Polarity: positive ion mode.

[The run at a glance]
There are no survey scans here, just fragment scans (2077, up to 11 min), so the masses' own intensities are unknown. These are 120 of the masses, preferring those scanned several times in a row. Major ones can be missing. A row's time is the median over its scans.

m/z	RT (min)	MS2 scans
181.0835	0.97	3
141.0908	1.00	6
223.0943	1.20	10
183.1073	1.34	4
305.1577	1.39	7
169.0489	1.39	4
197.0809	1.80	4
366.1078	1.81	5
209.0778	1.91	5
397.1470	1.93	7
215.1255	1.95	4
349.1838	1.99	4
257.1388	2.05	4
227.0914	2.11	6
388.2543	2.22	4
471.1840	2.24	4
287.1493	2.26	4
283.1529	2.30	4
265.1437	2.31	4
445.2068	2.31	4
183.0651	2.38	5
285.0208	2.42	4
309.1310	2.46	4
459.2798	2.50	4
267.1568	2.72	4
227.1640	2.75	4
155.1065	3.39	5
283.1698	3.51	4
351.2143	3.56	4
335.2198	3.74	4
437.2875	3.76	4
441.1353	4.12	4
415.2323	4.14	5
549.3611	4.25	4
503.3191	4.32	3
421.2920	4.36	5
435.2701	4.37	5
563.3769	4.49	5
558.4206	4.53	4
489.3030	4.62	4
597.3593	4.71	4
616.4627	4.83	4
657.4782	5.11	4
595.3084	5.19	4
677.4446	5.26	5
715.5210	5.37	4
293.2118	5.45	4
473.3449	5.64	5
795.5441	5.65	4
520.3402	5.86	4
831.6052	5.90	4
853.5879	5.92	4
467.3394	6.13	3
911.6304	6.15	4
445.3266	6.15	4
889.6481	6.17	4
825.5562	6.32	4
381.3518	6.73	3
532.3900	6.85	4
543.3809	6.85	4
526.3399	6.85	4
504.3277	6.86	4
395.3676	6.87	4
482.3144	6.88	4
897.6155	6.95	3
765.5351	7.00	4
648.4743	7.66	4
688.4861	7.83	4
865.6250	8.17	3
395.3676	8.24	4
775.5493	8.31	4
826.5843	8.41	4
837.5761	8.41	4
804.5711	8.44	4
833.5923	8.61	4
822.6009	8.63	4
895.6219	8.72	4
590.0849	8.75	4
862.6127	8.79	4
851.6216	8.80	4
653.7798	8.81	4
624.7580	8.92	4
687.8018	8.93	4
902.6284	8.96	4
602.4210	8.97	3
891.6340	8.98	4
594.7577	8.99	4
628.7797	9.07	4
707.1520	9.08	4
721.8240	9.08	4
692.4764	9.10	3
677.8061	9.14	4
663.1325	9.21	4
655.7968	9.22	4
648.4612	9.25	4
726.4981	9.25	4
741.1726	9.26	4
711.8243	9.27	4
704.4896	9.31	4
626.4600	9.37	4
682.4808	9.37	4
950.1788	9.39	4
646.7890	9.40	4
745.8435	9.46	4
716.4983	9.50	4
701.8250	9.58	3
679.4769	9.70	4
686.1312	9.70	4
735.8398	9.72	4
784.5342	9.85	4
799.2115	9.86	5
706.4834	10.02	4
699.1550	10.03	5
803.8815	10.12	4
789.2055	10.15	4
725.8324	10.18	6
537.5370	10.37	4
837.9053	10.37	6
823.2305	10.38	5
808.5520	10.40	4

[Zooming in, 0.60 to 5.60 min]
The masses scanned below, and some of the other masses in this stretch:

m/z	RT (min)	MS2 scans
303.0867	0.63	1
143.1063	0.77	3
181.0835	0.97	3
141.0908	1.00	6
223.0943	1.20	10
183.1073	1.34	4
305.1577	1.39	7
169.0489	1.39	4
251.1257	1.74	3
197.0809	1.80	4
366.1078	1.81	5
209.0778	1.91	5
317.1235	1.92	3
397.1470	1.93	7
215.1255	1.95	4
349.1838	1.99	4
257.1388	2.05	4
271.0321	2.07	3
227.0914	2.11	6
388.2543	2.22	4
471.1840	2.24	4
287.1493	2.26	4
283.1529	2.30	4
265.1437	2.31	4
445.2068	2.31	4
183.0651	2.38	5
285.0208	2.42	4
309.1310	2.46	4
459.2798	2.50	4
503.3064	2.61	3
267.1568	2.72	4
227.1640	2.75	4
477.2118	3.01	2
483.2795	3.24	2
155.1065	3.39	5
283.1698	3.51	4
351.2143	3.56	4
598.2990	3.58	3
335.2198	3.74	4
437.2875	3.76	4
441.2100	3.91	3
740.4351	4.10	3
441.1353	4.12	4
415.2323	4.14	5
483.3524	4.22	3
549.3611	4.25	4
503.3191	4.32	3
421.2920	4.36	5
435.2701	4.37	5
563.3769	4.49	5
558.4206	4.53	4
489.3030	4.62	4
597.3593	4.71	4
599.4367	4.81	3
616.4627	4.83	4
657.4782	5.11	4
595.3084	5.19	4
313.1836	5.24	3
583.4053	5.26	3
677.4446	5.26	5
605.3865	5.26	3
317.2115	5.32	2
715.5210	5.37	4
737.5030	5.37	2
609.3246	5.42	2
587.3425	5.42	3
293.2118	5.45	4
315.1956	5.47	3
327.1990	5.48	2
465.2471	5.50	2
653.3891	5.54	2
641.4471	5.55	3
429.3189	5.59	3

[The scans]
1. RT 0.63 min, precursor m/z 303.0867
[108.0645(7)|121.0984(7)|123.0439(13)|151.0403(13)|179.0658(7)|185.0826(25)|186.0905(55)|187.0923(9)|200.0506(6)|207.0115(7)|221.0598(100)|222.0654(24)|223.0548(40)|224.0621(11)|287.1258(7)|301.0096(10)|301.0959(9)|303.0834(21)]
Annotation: Small ions: 123.0439 C7H7O2+. Formula: undetermined. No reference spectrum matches.

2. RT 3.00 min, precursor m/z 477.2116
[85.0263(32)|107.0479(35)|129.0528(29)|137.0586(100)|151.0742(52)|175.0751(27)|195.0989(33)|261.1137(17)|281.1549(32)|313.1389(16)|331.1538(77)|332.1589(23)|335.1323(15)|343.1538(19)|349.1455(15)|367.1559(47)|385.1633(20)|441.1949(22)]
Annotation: Ion formula probably C25H33O9+. This scan alone may not settle the call.

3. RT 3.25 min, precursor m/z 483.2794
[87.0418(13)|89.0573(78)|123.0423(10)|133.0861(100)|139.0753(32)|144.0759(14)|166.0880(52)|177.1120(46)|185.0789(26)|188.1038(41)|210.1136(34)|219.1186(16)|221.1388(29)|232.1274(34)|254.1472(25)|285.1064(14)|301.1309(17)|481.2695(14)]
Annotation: Ion formula probably C22H43O11+. This ion alone may not settle the call. Much of the strong signal is not assigned to this ion.

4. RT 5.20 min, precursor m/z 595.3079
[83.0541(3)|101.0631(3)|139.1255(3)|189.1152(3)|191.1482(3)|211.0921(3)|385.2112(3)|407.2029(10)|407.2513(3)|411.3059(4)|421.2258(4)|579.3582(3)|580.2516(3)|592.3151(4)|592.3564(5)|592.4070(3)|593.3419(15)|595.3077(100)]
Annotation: Ion formula probably C30H44N4NaO7+. This ion alone may not settle the call.
Assigned peaks: 189.1152 C12H15NO+•; 211.0921 C6H15N2O6+; 385.2112 C22H29N2O4+; 407.2513 C20H36N2NaO5+; 595.3077 C30H44N4NaO7+ precursor

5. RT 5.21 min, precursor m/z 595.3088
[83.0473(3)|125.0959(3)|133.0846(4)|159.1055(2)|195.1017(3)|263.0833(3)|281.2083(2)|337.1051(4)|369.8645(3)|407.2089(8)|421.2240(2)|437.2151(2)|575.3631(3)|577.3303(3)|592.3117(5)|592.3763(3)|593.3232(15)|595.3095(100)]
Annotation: Ion formula probably C30H44N4NaO7+. This ion alone may not settle the call.

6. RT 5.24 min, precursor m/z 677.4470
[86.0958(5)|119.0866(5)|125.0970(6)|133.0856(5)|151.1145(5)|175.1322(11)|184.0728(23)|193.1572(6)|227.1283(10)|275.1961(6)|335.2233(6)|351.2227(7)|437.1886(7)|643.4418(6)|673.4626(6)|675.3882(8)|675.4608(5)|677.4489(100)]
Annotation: Small ions: 133.0856 C6H13O3+, 86.0958 C5H12N+. Commonly read as 133.0856 (polyethylene glycol unit), though other structures fit. Formula: undetermined. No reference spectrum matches.

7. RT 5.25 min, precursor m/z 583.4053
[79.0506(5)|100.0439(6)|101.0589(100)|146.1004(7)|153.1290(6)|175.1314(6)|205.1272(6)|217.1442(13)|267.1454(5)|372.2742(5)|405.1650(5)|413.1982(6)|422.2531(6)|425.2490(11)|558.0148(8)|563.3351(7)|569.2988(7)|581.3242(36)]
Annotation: Ion formula probably C29H59O11+. This scan alone may not settle the call.
Assigned peaks: 101.0589 C5H9O2+

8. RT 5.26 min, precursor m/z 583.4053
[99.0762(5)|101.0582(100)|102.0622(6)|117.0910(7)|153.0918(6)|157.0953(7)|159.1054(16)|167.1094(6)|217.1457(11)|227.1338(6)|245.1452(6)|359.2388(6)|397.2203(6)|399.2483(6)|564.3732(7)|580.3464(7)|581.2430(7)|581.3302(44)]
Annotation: Ion formula probably C29H59O11+.

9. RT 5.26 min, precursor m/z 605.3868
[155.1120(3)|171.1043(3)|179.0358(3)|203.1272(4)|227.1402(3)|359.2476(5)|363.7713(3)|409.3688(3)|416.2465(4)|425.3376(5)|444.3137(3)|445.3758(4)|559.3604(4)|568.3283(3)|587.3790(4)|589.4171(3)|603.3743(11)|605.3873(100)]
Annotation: Ion formula probably C29H58NaO11+. This ion alone may not settle the call.

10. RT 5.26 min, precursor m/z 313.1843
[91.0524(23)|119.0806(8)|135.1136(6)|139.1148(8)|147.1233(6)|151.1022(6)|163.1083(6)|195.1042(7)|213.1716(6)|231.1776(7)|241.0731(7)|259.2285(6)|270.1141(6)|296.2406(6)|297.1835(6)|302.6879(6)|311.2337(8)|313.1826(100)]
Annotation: Small ions: 147.1233 C5H15N4O+, 119.0806 C4H11N2O2+. Formula: undetermined. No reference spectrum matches.

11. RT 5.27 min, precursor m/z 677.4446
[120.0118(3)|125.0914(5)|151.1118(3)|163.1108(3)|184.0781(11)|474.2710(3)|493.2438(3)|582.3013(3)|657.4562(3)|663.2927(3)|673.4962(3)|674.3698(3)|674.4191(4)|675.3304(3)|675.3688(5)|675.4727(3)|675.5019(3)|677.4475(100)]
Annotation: Small ions: 151.1118 C10H15O+. Formula: undetermined. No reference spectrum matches.

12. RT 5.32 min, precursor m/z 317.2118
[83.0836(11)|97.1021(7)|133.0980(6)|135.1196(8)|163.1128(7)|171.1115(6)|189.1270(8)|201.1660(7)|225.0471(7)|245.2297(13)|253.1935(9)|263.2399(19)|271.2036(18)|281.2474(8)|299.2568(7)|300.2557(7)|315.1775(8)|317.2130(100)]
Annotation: Formula: undetermined. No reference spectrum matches.

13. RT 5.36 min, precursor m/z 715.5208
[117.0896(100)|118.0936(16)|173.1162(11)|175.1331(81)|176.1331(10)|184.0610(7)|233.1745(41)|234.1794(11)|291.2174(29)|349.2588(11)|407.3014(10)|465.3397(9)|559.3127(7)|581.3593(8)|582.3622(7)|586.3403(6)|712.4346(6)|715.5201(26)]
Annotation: Ion formula C36H75O13+; adduct and structure open. This scan alone may not settle the call.
Assigned peaks: 173.1162 C9H17O3+; 175.1331 C9H19O3+; 233.1745 C12H25O4+; 291.2174 C15H31O5+; 349.2588 C18H37O6+; 407.3014 C21H43O7+; 465.3397 C24H49O8+; 715.5201 C36H75O13+ precursor

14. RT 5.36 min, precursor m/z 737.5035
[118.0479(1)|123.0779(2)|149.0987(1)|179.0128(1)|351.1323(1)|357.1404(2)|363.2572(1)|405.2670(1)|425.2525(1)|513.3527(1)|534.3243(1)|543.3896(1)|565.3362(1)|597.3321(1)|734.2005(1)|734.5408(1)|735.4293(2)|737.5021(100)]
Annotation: Ion formula C36H74NaO13+; adduct and structure open. This ion alone may not settle the call.

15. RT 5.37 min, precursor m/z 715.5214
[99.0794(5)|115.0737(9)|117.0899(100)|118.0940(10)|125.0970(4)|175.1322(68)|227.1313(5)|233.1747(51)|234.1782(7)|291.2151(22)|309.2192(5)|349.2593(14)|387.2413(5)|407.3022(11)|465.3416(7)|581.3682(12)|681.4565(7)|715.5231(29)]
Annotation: [M+H]+ of C36H74O13; best candidate, uncertain: PPG (12), CC(O)COC(C)COC(C)COC(C)COC(C)COC(C)COC(C)COC(C)COC(C)COC(C)COC(C)COC(C)CO. This scan alone may not settle the call.
Assigned peaks: 99.0794 C6H11O+; 117.0899 C6H13O2+; 175.1322 C9H19O3+; 233.1747 C12H25O4+; 291.2151 C15H31O5+; 349.2593 C18H37O6+; 465.3416 C24H49O8+; 715.5231 C36H75O13+ precursor
Candidates for C36H74O13 [M+H]+, with the chance of each: PPG (12), CC(O)COC(C)COC(C)COC(C)COC(C)COC(C)COC(C)COC(C)COC(C)COC(C)COC(C)COC(C)CO: 0.61; something else: 0.39

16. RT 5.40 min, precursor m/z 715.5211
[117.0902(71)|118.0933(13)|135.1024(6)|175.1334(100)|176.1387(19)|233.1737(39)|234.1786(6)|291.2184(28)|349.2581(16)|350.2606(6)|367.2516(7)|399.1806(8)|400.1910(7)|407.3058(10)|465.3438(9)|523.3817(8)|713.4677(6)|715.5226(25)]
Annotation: Likely PPG (12), CC(O)COC(C)COC(C)COC(C)COC(C)COC(C)COC(C)COC(C)COC(C)COC(C)COC(C)COC(C)CO (C36H74O13, [M+H]+). Likely class: Organooxygen compounds.
Assigned peaks: 117.0902 C6H13O2+; 175.1334 C9H19O3+; 233.1737 C12H25O4+; 349.2581 C18H37O6+; 523.3817 C27H55O9+; 715.5226 C36H75O13+ precursor
Candidates for C36H74O13 [M+H]+, with the chance of each: PPG (12), CC(O)COC(C)COC(C)COC(C)COC(C)COC(C)COC(C)COC(C)COC(C)COC(C)COC(C)COC(C)CO: 0.70; something else: 0.30

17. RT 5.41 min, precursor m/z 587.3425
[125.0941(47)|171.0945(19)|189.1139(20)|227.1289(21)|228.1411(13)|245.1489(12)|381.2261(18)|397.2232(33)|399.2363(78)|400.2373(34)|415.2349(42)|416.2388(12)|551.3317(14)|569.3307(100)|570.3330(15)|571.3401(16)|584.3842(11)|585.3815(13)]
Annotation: Ion formula probably C30H51O11+. This scan alone may not settle the call.

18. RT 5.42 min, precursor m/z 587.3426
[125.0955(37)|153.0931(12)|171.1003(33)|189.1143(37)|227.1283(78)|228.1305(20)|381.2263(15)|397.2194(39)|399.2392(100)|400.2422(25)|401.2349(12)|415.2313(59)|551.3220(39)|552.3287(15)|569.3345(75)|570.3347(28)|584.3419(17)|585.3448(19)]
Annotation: Ion formula probably C30H51O11+. This scan alone may not settle the call.

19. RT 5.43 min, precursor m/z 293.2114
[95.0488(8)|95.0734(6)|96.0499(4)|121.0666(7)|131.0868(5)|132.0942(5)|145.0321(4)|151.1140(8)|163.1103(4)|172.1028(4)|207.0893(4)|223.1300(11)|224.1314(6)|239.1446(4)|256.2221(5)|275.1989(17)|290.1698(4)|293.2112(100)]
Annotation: Ion formula C18H29O3+; adduct and structure open.

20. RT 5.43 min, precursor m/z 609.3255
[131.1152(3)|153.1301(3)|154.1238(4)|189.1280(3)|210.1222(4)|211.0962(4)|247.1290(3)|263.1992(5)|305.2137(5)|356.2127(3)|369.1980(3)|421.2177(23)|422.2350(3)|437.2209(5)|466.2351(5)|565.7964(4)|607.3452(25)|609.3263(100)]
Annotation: Ion formula probably C30H50NaO11+. This ion alone may not settle the call.

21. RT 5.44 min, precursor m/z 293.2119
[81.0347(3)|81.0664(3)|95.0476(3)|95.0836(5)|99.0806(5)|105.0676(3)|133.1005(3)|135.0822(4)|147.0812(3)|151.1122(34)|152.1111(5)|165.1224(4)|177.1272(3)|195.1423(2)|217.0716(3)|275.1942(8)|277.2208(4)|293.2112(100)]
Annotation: Ion formula probably C18H29O3+.
Assigned peaks: 99.0806 C6H11O+; 133.1005 C10H13+; 151.1122 C10H15O+; 177.1272 C12H17O+; 293.2112 C18H29O3+ precursor
Candidates for C18H28O3 [M+H]+, with the chance of each: Mueggelone, CCC=CCC1OC1C=CC1CCCCCCCC(=O)O1: 0.14; something else: 0.86

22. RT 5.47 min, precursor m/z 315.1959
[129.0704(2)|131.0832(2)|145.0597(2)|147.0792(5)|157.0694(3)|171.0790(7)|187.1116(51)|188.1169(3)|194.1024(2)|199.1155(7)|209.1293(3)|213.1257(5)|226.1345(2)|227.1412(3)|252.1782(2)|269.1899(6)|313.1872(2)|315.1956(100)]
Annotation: Tentatively CC(C)c1ccc2c(c1)C(=O)CC1C(C)(C(=O)O)CCCC21C or a related isomer (C20H26O3, [M+H]+). This scan alone may not settle the call.
Assigned peaks: 187.1116 C13H15O+; 269.1899 C19H25O+ (CH2O2 lost); 315.1956 C20H27O3+ precursor
Candidates for C20H26O3 [M+H]+, with the chance of each: CC(C)c1ccc2c(c1)C(=O)CC1C(C)(C(=O)O)CCCC21C: 0.39; 12-Oxograndiflorenic acid, C=C1CC23CCC4C(C)(C(=O)O)CCCC4(C)C2=CC(=O)C1C3: 0.03; something else: 0.58

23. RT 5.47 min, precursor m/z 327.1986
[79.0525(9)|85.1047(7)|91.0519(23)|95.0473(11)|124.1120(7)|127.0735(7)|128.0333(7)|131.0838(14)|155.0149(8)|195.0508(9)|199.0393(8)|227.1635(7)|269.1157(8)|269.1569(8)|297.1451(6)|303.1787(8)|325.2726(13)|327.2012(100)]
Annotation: Small ions: 124.1120 C8H14N+. Formula: undetermined. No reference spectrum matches.

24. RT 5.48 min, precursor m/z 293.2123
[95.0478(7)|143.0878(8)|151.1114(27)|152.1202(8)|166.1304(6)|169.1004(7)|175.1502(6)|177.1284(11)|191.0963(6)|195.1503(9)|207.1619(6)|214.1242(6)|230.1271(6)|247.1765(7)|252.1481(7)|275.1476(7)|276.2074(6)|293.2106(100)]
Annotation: Ion formula C18H29O3+; adduct and structure open. This scan alone may not settle the call.

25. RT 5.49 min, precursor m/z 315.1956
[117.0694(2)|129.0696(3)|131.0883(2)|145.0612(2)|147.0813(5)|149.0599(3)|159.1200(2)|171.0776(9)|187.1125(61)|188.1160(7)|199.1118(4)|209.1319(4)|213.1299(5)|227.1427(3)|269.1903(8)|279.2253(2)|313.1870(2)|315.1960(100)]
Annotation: Ion formula C20H27O3+; adduct and structure open. This scan alone may not settle the call.

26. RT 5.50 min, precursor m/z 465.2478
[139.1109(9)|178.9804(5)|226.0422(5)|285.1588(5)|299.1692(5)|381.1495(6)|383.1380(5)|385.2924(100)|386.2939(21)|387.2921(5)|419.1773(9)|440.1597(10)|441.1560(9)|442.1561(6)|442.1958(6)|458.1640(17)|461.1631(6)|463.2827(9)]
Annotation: Ion formula probably C20H42NaO8S+. This scan alone may not settle the call.
Assigned peaks: 139.1109 C9H15O+; 299.1692 C12H27O8+; 385.2924 C20H42NaO5+ (SO3 lost)
Candidates for C20H42O8S [M+Na]+, with the chance of each: CCCCCCCCCCCCOCCOCCOCCOCCOS(=O)(=O)O: 0.34; something else: 0.66

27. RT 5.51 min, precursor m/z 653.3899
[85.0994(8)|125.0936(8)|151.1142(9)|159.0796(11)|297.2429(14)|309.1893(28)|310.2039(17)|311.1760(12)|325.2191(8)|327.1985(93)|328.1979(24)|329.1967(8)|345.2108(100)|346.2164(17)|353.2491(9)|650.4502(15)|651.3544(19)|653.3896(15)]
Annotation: Ion formula C36H61O6S2+; adduct and structure open. This scan alone may not settle the call.

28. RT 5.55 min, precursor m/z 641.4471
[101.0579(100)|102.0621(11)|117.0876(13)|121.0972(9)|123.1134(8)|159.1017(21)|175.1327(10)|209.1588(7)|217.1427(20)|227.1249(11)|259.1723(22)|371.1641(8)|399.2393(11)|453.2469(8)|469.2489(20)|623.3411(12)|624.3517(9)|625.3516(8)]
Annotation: Ion formula probably C32H65O12+. Much of the strong signal is not assigned to this ion.

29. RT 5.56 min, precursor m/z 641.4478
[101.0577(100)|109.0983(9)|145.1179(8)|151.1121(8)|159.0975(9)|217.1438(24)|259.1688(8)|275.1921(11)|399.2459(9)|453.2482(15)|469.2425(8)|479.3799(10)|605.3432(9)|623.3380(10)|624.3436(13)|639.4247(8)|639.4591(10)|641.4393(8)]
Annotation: Ion formula probably C32H65O12+. This scan alone may not settle the call. Much of the strong signal is not assigned to this ion.

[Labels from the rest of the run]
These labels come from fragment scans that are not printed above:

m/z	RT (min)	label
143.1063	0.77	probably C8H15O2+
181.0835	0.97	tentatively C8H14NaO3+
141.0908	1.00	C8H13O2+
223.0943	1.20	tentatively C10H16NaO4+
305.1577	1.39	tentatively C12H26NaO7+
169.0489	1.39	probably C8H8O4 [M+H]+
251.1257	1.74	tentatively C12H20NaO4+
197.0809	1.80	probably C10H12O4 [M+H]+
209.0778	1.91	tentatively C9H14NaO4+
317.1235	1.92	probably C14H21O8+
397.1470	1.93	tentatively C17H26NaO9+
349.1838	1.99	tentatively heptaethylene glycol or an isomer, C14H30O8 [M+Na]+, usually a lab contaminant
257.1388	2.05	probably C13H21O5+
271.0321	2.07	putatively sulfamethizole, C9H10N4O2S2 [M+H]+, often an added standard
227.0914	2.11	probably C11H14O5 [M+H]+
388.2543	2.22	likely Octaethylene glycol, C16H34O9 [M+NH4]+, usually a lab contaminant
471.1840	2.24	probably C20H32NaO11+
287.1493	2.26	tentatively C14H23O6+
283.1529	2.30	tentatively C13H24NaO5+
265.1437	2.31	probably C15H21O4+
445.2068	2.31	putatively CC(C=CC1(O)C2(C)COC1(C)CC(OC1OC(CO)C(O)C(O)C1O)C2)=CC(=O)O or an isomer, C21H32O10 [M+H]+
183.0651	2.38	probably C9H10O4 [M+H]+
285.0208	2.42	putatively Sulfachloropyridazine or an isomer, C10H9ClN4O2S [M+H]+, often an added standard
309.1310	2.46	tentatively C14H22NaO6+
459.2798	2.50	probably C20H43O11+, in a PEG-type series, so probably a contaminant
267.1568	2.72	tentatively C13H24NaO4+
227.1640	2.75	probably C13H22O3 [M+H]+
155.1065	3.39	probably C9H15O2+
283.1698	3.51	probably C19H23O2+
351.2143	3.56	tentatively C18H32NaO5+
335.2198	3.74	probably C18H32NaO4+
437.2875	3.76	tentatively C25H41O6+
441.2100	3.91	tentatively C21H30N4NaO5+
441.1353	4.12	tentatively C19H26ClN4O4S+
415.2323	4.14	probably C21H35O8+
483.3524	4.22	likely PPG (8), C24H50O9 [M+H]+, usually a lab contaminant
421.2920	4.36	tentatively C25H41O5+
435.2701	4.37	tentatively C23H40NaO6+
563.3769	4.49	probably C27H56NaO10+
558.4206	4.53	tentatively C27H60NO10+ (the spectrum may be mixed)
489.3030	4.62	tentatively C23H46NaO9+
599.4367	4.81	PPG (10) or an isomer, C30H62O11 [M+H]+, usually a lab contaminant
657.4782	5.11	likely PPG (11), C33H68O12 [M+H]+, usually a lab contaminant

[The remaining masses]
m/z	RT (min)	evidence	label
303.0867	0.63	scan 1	no label
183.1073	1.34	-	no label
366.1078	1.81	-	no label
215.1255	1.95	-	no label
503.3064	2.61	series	likely an ethoxylated polymer, in a series with steps of C2H4O
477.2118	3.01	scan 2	tentatively C25H33O9+
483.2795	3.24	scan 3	tentatively C22H43O11+ (the spectrum may be mixed), in a PEG-type series, so probably a contaminant
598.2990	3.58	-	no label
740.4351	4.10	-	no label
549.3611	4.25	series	likely an ethoxylated polymer, in a series with steps of C2H4O
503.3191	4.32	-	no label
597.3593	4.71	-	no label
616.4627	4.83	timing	probably [M+NH4]+ of the molecule that gives 599.4367 (PPG (10) or an isomer), usually a lab contaminant
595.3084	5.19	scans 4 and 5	tentatively C30H44N4NaO7+
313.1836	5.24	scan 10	no label
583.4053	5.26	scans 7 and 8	tentatively C29H59O11+
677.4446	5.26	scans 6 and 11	no label
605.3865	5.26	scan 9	tentatively C29H58NaO11+
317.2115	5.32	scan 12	no label
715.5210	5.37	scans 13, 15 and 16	likely PPG (12), C36H74O13 [M+H]+, usually a lab contaminant
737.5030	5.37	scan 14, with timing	probably [M+Na]+ of the molecule that gives 715.5210 (likely PPG (12)), usually a lab contaminant
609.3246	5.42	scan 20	tentatively C30H50NaO11+
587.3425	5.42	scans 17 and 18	tentatively C30H51O11+
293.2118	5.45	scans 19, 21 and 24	probably C18H29O3+
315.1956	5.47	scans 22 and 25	tentatively CC(C)c1ccc2c(c1)C(=O)CC1C(C)(C(=O)O)CCCC21C or an isomer, C20H26O3 [M+H]+
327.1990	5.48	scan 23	no label
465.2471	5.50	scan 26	tentatively C20H42NaO8S+
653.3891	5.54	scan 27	probably C36H61O6S2+
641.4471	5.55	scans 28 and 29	tentatively C32H65O12+ (the spectrum may be mixed)
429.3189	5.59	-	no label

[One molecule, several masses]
- At 4.81 min, 2 masses probably come from one molecule, PPG (10) or an isomer (C30H62O11), usually a lab contaminant: 599.4367 [M+H]+ and 616.4627 [M+NH4]+.
- At 5.37 min, 2 masses probably come from one molecule, likely PPG (12) (C36H74O13), usually a lab contaminant: 715.5210 [M+H]+ and 737.5030 [M+Na]+.